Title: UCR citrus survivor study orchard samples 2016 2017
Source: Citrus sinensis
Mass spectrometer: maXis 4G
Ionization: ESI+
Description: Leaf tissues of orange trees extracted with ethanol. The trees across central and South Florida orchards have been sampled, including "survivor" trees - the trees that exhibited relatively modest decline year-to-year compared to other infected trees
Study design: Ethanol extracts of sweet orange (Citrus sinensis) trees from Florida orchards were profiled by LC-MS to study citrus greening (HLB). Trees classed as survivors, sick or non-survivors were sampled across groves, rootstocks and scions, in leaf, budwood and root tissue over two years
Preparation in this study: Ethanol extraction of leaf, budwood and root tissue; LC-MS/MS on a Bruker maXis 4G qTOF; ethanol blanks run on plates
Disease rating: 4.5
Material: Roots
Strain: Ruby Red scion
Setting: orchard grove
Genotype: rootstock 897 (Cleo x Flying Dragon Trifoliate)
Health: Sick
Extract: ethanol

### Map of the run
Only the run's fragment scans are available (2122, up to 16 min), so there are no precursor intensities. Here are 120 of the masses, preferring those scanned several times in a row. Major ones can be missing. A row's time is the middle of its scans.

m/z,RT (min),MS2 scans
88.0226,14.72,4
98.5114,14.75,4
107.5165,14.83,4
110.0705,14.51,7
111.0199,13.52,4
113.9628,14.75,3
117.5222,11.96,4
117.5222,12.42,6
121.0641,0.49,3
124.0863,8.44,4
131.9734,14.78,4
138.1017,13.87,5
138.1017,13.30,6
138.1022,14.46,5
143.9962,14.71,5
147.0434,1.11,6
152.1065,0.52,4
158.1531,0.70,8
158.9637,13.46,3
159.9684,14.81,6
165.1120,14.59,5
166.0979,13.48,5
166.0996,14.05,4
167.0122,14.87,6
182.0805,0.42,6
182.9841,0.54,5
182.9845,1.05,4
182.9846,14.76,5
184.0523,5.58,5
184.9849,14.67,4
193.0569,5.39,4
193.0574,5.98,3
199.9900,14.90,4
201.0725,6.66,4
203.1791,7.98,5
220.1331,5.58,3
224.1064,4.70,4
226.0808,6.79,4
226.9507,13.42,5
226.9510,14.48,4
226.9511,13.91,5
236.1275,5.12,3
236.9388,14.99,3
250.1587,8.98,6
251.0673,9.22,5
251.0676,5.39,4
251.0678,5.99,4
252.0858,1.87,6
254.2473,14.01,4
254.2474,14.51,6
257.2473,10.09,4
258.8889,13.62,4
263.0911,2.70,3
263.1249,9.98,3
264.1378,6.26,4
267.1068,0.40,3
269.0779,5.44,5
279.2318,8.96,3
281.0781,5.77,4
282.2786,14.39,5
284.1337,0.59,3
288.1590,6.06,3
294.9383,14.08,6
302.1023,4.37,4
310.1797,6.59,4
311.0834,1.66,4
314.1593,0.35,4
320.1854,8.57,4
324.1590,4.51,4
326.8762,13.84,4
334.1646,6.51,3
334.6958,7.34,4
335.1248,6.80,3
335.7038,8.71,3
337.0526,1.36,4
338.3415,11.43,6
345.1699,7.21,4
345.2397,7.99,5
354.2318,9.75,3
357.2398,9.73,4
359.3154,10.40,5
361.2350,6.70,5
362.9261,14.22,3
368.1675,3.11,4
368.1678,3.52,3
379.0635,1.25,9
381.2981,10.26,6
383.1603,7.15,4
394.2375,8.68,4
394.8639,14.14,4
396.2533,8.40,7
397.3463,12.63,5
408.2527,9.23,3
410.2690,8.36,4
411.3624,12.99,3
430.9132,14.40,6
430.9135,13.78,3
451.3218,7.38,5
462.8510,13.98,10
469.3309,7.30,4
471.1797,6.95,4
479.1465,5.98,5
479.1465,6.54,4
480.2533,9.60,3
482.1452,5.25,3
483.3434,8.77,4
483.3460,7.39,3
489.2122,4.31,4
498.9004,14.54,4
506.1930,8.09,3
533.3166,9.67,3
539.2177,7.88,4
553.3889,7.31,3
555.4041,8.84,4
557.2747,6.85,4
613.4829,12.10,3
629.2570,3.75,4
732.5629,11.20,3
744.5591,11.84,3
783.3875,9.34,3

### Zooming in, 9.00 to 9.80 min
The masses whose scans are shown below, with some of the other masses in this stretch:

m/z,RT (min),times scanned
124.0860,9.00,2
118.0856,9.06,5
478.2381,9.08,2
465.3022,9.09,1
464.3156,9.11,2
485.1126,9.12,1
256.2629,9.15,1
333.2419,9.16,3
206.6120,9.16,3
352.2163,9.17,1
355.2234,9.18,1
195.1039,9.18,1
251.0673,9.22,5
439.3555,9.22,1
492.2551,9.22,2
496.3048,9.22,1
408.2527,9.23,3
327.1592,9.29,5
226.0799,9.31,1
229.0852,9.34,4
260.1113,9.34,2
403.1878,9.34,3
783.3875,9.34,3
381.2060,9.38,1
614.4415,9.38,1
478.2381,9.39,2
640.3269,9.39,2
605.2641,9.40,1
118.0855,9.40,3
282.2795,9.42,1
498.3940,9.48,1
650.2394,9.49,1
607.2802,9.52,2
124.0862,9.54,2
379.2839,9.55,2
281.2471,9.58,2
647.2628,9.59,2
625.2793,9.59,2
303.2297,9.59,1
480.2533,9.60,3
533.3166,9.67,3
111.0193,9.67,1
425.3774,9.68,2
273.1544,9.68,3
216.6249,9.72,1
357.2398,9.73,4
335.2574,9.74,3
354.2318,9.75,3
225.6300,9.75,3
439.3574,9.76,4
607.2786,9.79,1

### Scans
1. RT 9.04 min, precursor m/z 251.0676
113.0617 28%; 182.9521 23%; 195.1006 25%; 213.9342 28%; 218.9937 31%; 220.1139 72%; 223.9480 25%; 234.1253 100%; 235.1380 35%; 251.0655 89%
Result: Ion formula C14H12NaO3+; adduct and structure open. This ion alone may not settle the call.

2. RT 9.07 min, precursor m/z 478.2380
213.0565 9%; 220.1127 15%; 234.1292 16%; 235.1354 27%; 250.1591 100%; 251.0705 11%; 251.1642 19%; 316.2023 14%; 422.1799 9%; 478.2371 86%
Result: Likely siloxane background ion. This scan alone may not settle the call.

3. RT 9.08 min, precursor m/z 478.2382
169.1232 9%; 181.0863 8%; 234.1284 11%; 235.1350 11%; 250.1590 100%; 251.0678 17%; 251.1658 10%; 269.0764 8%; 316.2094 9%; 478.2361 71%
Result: Likely siloxane background ion. This scan alone may not settle the call.

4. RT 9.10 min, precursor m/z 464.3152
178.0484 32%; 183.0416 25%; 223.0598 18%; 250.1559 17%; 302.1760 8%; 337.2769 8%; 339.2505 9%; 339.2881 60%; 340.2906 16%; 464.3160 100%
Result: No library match. No confident formula.

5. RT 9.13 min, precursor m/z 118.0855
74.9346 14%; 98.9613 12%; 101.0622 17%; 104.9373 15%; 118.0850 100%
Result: Best ion formula, uncertain: C5H12NO2+. This scan alone may not settle the call.

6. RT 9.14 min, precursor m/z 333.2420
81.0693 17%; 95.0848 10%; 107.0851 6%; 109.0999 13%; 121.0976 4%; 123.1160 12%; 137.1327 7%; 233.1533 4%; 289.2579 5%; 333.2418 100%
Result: Ion formula C21H33O3+; adduct and structure open.
Structure candidates for C21H32O3 [M+H]+, most likely first: Methoxycoronarin D, C=C1CCC2C(C)(C)CCCC2(C)C1CC=C1CC(OC)OC1=O, p=19%; CC1(C)CCCC2(C)C1CCC1(CC1)C2CC=C1C(=O)OCC1O, p=4%; something else, p=77%
Fragment ions: m/z 333.2418 C21H33O3+ precursor; m/z 233.1533 C15H21O2+ loss of C6H12O; m/z 137.1327 C10H17+ loss of C11H16O3; m/z 123.1160 C9H15+; m/z 109.0999 C8H13+; m/z 107.0851 C8H11+; m/z 95.0848 C7H11+; m/z 81.0693 C6H9+

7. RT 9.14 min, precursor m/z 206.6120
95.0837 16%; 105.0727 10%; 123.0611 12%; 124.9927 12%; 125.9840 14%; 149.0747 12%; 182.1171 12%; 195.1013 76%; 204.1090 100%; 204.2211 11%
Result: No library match. No confident formula.

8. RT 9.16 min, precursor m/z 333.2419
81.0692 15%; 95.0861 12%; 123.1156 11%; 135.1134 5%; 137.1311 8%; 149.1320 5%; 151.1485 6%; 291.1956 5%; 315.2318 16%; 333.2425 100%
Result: Ion formula C21H33O3+; adduct and structure open.
Fragment ions: m/z 333.2425 C21H33O3+ precursor; m/z 315.2318 C21H31O2+ loss of H2O; m/z 291.1956 C18H27O3+ loss of C3H6; m/z 151.1485 C11H19+ loss of C10H14O3; m/z 149.1320 C11H17+ loss of C10H16O3; m/z 137.1311 C10H17+ loss of C11H16O3; m/z 123.1156 C9H15+; m/z 95.0861 C7H11+; m/z 81.0692 C6H9+

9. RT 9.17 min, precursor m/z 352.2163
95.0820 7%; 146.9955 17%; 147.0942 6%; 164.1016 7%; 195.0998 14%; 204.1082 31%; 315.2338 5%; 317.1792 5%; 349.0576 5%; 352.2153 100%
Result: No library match. No confident formula. Precursor loses H2O + NH3 to 317.1792.

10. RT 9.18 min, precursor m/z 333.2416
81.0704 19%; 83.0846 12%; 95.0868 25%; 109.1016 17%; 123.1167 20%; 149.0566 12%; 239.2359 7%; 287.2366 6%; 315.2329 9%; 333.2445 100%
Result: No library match. No confident formula. Precursor loses CH2O2 to 287.2366. Low-mass fragments fit 123.1167 C9H15+, 109.1016 C8H13+, 83.0846 C6H11+, 81.0704 C6H9+.

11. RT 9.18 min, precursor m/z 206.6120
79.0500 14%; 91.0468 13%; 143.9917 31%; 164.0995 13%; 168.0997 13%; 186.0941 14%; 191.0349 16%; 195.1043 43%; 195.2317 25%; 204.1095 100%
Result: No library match. No confident formula.

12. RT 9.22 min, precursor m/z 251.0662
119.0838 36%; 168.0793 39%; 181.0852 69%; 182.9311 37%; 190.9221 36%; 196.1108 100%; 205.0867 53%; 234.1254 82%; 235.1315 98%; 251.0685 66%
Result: Best ion formula, uncertain: C14H12NaO3+. This ion alone may not settle the call. Some main peaks are unassigned, so the spectrum may be mixed.

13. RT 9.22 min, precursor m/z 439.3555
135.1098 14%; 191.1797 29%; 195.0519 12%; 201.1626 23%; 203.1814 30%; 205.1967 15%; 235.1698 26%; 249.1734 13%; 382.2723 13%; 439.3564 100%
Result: Best ion formula, uncertain: C30H47O2+.

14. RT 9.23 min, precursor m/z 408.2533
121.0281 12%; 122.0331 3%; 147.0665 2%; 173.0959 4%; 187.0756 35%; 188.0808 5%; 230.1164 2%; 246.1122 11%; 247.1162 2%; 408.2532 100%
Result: Best ion formula, uncertain: C26H34NO3+. This scan alone may not settle the call.
Fragment ions: m/z 408.2532 C26H34NO3+ precursor; m/z 246.1122 C14H16NO3+ loss of C12H18; m/z 230.1164 C14H16NO2+ loss of C12H18O; m/z 187.0756 C12H11O2+; m/z 173.0959 C12H13O+; m/z 121.0281 C7H5O2+

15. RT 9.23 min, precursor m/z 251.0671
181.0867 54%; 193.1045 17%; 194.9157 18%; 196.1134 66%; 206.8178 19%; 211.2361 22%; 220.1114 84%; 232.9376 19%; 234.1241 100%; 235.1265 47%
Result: Ion formula C14H12NaO3+; adduct and structure open. This ion alone may not settle the call. Some main peaks are unassigned, so the spectrum may be mixed.

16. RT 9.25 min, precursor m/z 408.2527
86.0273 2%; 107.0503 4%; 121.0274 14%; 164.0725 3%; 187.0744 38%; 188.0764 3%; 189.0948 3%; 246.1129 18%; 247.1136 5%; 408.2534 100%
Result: Best ion formula, uncertain: C26H34NO3+. This scan alone may not settle the call.
Fragment ions: m/z 408.2534 C26H34NO3+ precursor; m/z 246.1129 C14H16NO3+ loss of C12H18; m/z 187.0744 C12H11O2+; m/z 121.0274 C7H5O2+

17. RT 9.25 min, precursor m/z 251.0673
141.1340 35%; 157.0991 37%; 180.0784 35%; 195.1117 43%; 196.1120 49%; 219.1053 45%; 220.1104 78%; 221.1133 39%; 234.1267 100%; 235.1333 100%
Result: Best ion formula, uncertain: C14H12NaO3+. This ion alone may not settle the call.

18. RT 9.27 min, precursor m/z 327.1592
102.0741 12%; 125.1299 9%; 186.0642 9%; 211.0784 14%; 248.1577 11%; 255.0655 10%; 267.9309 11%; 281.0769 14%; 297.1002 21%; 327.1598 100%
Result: Best ion formula, uncertain: C20H23O4+.

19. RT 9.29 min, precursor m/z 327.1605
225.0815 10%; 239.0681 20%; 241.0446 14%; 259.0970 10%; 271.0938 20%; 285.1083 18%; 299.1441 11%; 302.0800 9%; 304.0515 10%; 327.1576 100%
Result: Best ion formula, uncertain: C20H23O4+.

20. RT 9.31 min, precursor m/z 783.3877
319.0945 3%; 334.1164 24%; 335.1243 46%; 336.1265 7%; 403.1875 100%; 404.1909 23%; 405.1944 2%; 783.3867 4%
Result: Best ion formula, uncertain: C48H56NaO8+. Class: Coumarins and derivatives.

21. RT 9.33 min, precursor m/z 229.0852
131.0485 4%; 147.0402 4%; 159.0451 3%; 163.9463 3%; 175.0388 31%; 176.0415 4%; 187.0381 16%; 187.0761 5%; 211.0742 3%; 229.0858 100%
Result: Ion C14H13O3+, likely [M+H]+ of C14H12O3; structure open. Class: Coumarins and derivatives.
Structure candidates, most likely first: angenomalin, C=C(C)C1Cc2c(ccc3ccc(=O)oc23)O1 as [M+H]+, p=15%; Marmesin, CC(C)(O)C1Cc2cc3ccc(=O)oc3cc2O1 as [M+H-H2O]+, p=5%; 2-prop-1-en-2-yl-2,3-dihydrofuro[2,3-g]chromen-6-one, C=C(C)C1Cc2cc3oc(=O)ccc3cc2O1 as [M+H]+, p=4%; something else, p=76%
Fragment ions: m/z 229.0858 C14H13O3+ precursor; m/z 211.0742 C14H11O2+ loss of H2O; m/z 187.0761 C12H11O2+ loss of C2H2O; m/z 187.0381 C11H7O3+ loss of C3H6; m/z 175.0388 C10H7O3+ loss of C4H6; m/z 131.0485 C9H7O+ loss of C5H6O2

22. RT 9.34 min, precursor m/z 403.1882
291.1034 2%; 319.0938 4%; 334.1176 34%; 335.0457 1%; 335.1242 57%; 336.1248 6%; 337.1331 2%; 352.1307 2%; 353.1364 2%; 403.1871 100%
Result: Ion C24H28NaO4+, likely [M+Na]+ of C24H28O4; structure open. Class: Coumarins and derivatives. This ion alone may not settle the call.
Fragment ions: m/z 403.1871 C24H28NaO4+ precursor; m/z 335.1242 C19H20NaO4+ loss of C5H8; m/z 319.0938 C18H16NaO4+ loss of C6H12

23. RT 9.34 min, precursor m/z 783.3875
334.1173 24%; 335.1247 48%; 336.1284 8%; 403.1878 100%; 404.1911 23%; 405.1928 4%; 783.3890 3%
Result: Comes out with scan 22, and together they fit one molecule, C24H28O4, as [M+Na]+ there and [2M+Na]+ here. That would make the ion C48H56NaO8+.

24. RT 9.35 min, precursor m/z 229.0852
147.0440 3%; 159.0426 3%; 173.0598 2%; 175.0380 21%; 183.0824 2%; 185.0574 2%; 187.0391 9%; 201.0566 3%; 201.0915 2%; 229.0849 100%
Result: Ion formula C14H13O3+; adduct and structure open.
Fragment ions: m/z 229.0849 C14H13O3+ precursor; m/z 201.0915 C13H13O2+ loss of CO; m/z 187.0391 C11H7O3+ loss of C3H6; m/z 185.0574 C12H9O2+ loss of C2H4O; m/z 175.0380 C10H7O3+ loss of C4H6; m/z 173.0598 C11H9O2+ loss of C3H4O; m/z 159.0426 C10H7O2+ loss of C4H6O; m/z 147.0440 C9H7O2+ loss of C5H6O

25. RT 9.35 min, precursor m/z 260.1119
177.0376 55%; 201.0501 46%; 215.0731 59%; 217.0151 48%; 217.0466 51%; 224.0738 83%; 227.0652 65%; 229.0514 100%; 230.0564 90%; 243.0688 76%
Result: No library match. No confident formula.

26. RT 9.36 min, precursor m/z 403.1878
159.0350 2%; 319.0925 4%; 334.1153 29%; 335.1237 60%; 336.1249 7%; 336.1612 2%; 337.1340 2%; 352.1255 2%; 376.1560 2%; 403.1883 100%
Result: Ion C24H28NaO4+, likely [M+Na]+ of C24H28O4; structure open. Class: Coumarins and derivatives. This ion alone may not settle the call.
Fragment ions: m/z 403.1883 C24H28NaO4+ precursor; m/z 335.1237 C19H20NaO4+ loss of C5H8; m/z 319.0925 C18H16NaO4+ loss of C6H12

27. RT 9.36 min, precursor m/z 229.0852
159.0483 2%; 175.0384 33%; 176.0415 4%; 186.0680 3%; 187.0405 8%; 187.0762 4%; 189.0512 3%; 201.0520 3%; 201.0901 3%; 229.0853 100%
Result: Ion C14H13O3+, likely [M+H]+ of C14H12O3; structure open. Class: Coumarins and derivatives.
Structure candidates for C14H12O3 [M+H]+, most likely first: Seselin, CC1(C)C=Cc2c(ccc3ccc(=O)oc23)O1, p=9%; angenomalin, C=C(C)C1Cc2c(ccc3ccc(=O)oc23)O1, p=7%; something else, p=84%
Fragment ions: m/z 229.0853 C14H13O3+ precursor; m/z 201.0901 C13H13O2+ loss of CO; m/z 201.0520 C12H9O3+ loss of C2H4; m/z 175.0384 C10H7O3+ loss of C4H6

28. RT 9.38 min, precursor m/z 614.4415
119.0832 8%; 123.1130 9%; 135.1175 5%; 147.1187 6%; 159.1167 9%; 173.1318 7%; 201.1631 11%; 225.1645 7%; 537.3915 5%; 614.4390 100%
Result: Best ion formula, uncertain: C37H60NO6+.

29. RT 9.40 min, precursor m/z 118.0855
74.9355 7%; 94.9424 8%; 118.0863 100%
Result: Ion formula C5H12NO2+; adduct and structure open. This scan alone may not settle the call.

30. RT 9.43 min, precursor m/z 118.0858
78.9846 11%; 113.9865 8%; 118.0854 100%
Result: Ion formula C5H12NO2+; adduct and structure open. This scan alone may not settle the call.

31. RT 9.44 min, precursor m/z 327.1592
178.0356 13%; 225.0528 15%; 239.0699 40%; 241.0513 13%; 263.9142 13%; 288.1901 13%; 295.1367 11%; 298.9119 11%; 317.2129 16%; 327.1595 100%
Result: Best ion formula, uncertain: C20H23O4+.

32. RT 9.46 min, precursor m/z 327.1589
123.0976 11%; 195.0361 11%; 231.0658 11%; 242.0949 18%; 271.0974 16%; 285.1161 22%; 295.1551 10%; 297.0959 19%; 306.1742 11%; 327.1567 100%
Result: Best ion formula, uncertain: C20H23O4+.

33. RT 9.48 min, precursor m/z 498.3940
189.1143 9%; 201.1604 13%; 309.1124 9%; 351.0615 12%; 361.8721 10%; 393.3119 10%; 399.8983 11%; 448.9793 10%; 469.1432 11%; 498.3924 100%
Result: Best ion formula, uncertain: C32H52NO3+. This scan alone may not settle the call.

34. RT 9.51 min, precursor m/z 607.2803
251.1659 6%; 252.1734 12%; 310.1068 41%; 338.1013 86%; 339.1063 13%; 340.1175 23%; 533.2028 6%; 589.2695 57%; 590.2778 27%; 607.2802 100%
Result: Best ion formula, uncertain: C37H39N2O6+.
Fragment ions: m/z 607.2802 C37H39N2O6+ precursor; m/z 589.2695 C37H37N2O5+ loss of H2O; m/z 533.2028 C33H29N2O5+ loss of C4H10O; m/z 340.1175 C19H18NO5+; m/z 338.1013 C19H16NO5+; m/z 310.1068 C18H16NO4+; m/z 252.1734 C18H22N+

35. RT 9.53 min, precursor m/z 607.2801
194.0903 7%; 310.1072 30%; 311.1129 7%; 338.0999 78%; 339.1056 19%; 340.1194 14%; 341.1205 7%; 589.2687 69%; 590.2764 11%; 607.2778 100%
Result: Best ion formula, uncertain: C37H39N2O6+.
Fragment ions: m/z 589.2687 C37H37N2O5+ loss of H2O; m/z 338.0999 C19H16NO5+; m/z 310.1072 C18H16NO4+

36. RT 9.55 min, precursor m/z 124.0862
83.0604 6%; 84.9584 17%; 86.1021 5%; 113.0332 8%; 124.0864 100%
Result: Best ion formula, uncertain: C6H10N3+. This scan alone may not settle the call.

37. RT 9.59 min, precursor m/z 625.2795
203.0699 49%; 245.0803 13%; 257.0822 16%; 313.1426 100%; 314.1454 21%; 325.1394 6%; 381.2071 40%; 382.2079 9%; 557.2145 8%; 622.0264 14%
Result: Ion formula C38H41O8+; adduct and structure open. Class: Coumarins and derivatives.
Fragment ions: m/z 557.2145 C33H33O8+ loss of C5H8; m/z 381.2071 C24H29O4+; m/z 325.1394 C20H21O4+; m/z 313.1426 C19H21O4+; m/z 245.0803 C14H13O4+; m/z 203.0699 C12H11O3+

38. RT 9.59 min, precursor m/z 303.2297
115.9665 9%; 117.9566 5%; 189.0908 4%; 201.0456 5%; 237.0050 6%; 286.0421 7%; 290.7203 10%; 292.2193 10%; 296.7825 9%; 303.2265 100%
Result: Ion formula C18H32NaO2+; adduct and structure open. This ion alone may not settle the call.

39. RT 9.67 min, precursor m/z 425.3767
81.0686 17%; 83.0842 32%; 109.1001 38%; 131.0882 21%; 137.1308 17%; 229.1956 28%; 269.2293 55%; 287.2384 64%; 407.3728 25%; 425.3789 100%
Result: Best ion formula, uncertain: C30H49O+.

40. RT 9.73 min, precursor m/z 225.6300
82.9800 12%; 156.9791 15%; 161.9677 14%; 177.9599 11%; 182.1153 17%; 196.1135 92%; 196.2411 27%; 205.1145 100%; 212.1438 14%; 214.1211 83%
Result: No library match. No confident formula.

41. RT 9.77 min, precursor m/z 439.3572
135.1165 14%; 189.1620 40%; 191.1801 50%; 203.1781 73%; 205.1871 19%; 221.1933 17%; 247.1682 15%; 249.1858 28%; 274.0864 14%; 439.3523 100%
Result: Ion formula C30H47O2+; adduct and structure open.

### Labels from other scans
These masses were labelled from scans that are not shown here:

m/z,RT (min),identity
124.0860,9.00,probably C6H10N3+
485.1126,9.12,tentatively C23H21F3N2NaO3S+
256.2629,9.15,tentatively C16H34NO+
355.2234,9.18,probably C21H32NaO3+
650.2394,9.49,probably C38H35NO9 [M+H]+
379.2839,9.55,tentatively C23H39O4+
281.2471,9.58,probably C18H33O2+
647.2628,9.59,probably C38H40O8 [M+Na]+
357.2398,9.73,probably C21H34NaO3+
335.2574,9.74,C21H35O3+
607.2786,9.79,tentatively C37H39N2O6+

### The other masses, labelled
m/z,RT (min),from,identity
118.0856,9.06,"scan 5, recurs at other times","tentatively C5H12NO2+ (perhaps background, or a peak's tail)"
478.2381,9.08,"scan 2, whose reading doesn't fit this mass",not assigned
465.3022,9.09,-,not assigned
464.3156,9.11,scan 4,not assigned
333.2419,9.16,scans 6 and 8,C21H33O3+
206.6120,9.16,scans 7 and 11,not assigned
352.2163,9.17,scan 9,not assigned
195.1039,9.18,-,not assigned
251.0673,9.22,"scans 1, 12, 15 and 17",probably C14H12NaO3+
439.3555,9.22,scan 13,tentatively C30H47O2+
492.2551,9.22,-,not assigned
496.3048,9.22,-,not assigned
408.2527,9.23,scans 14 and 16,tentatively C26H34NO3+
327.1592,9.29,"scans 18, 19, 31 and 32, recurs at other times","tentatively C20H23O4+ (perhaps background, or a peak's tail)"
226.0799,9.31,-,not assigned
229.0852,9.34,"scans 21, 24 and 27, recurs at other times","probably C14H12O3 [M+H]+ (perhaps background, or a peak's tail)"
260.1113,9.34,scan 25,not assigned
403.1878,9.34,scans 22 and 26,probably C24H28O4 [M+Na]+
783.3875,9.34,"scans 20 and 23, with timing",probably [2M+Na]+ of the molecule that gives 403.1878 (C24H28O4)
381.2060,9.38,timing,probably [M+H]+ of the molecule that gives 403.1878 (C24H28O4)
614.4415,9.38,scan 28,tentatively C37H60NO6+
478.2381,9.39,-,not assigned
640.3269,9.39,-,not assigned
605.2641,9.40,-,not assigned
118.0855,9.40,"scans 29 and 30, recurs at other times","probably C5H12NO2+ (perhaps background, or a peak's tail)"
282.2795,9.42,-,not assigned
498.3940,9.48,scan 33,tentatively C32H52NO3+
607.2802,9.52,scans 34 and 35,tentatively C37H39N2O6+
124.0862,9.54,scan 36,tentatively C6H10N3+
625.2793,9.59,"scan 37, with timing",probably [M+H]+ of the molecule that gives 647.2628 (C38H40O8)
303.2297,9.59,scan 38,probably C18H32NaO2+
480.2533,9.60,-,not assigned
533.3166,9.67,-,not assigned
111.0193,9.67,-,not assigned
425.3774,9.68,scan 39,tentatively C30H49O+
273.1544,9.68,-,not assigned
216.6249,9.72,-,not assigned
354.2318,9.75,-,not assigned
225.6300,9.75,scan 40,not assigned
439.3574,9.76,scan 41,probably C30H47O2+

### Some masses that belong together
- At 9.34 min, 3 masses probably come from one molecule, C24H28O4: 403.1878 [M+Na]+, 381.2060 [M+H]+ and 783.3875 [2M+Na]+.
- At 9.59 min, 2 masses probably come from one molecule, C38H40O8: 647.2628 [M+Na]+ and 625.2793 [M+H]+.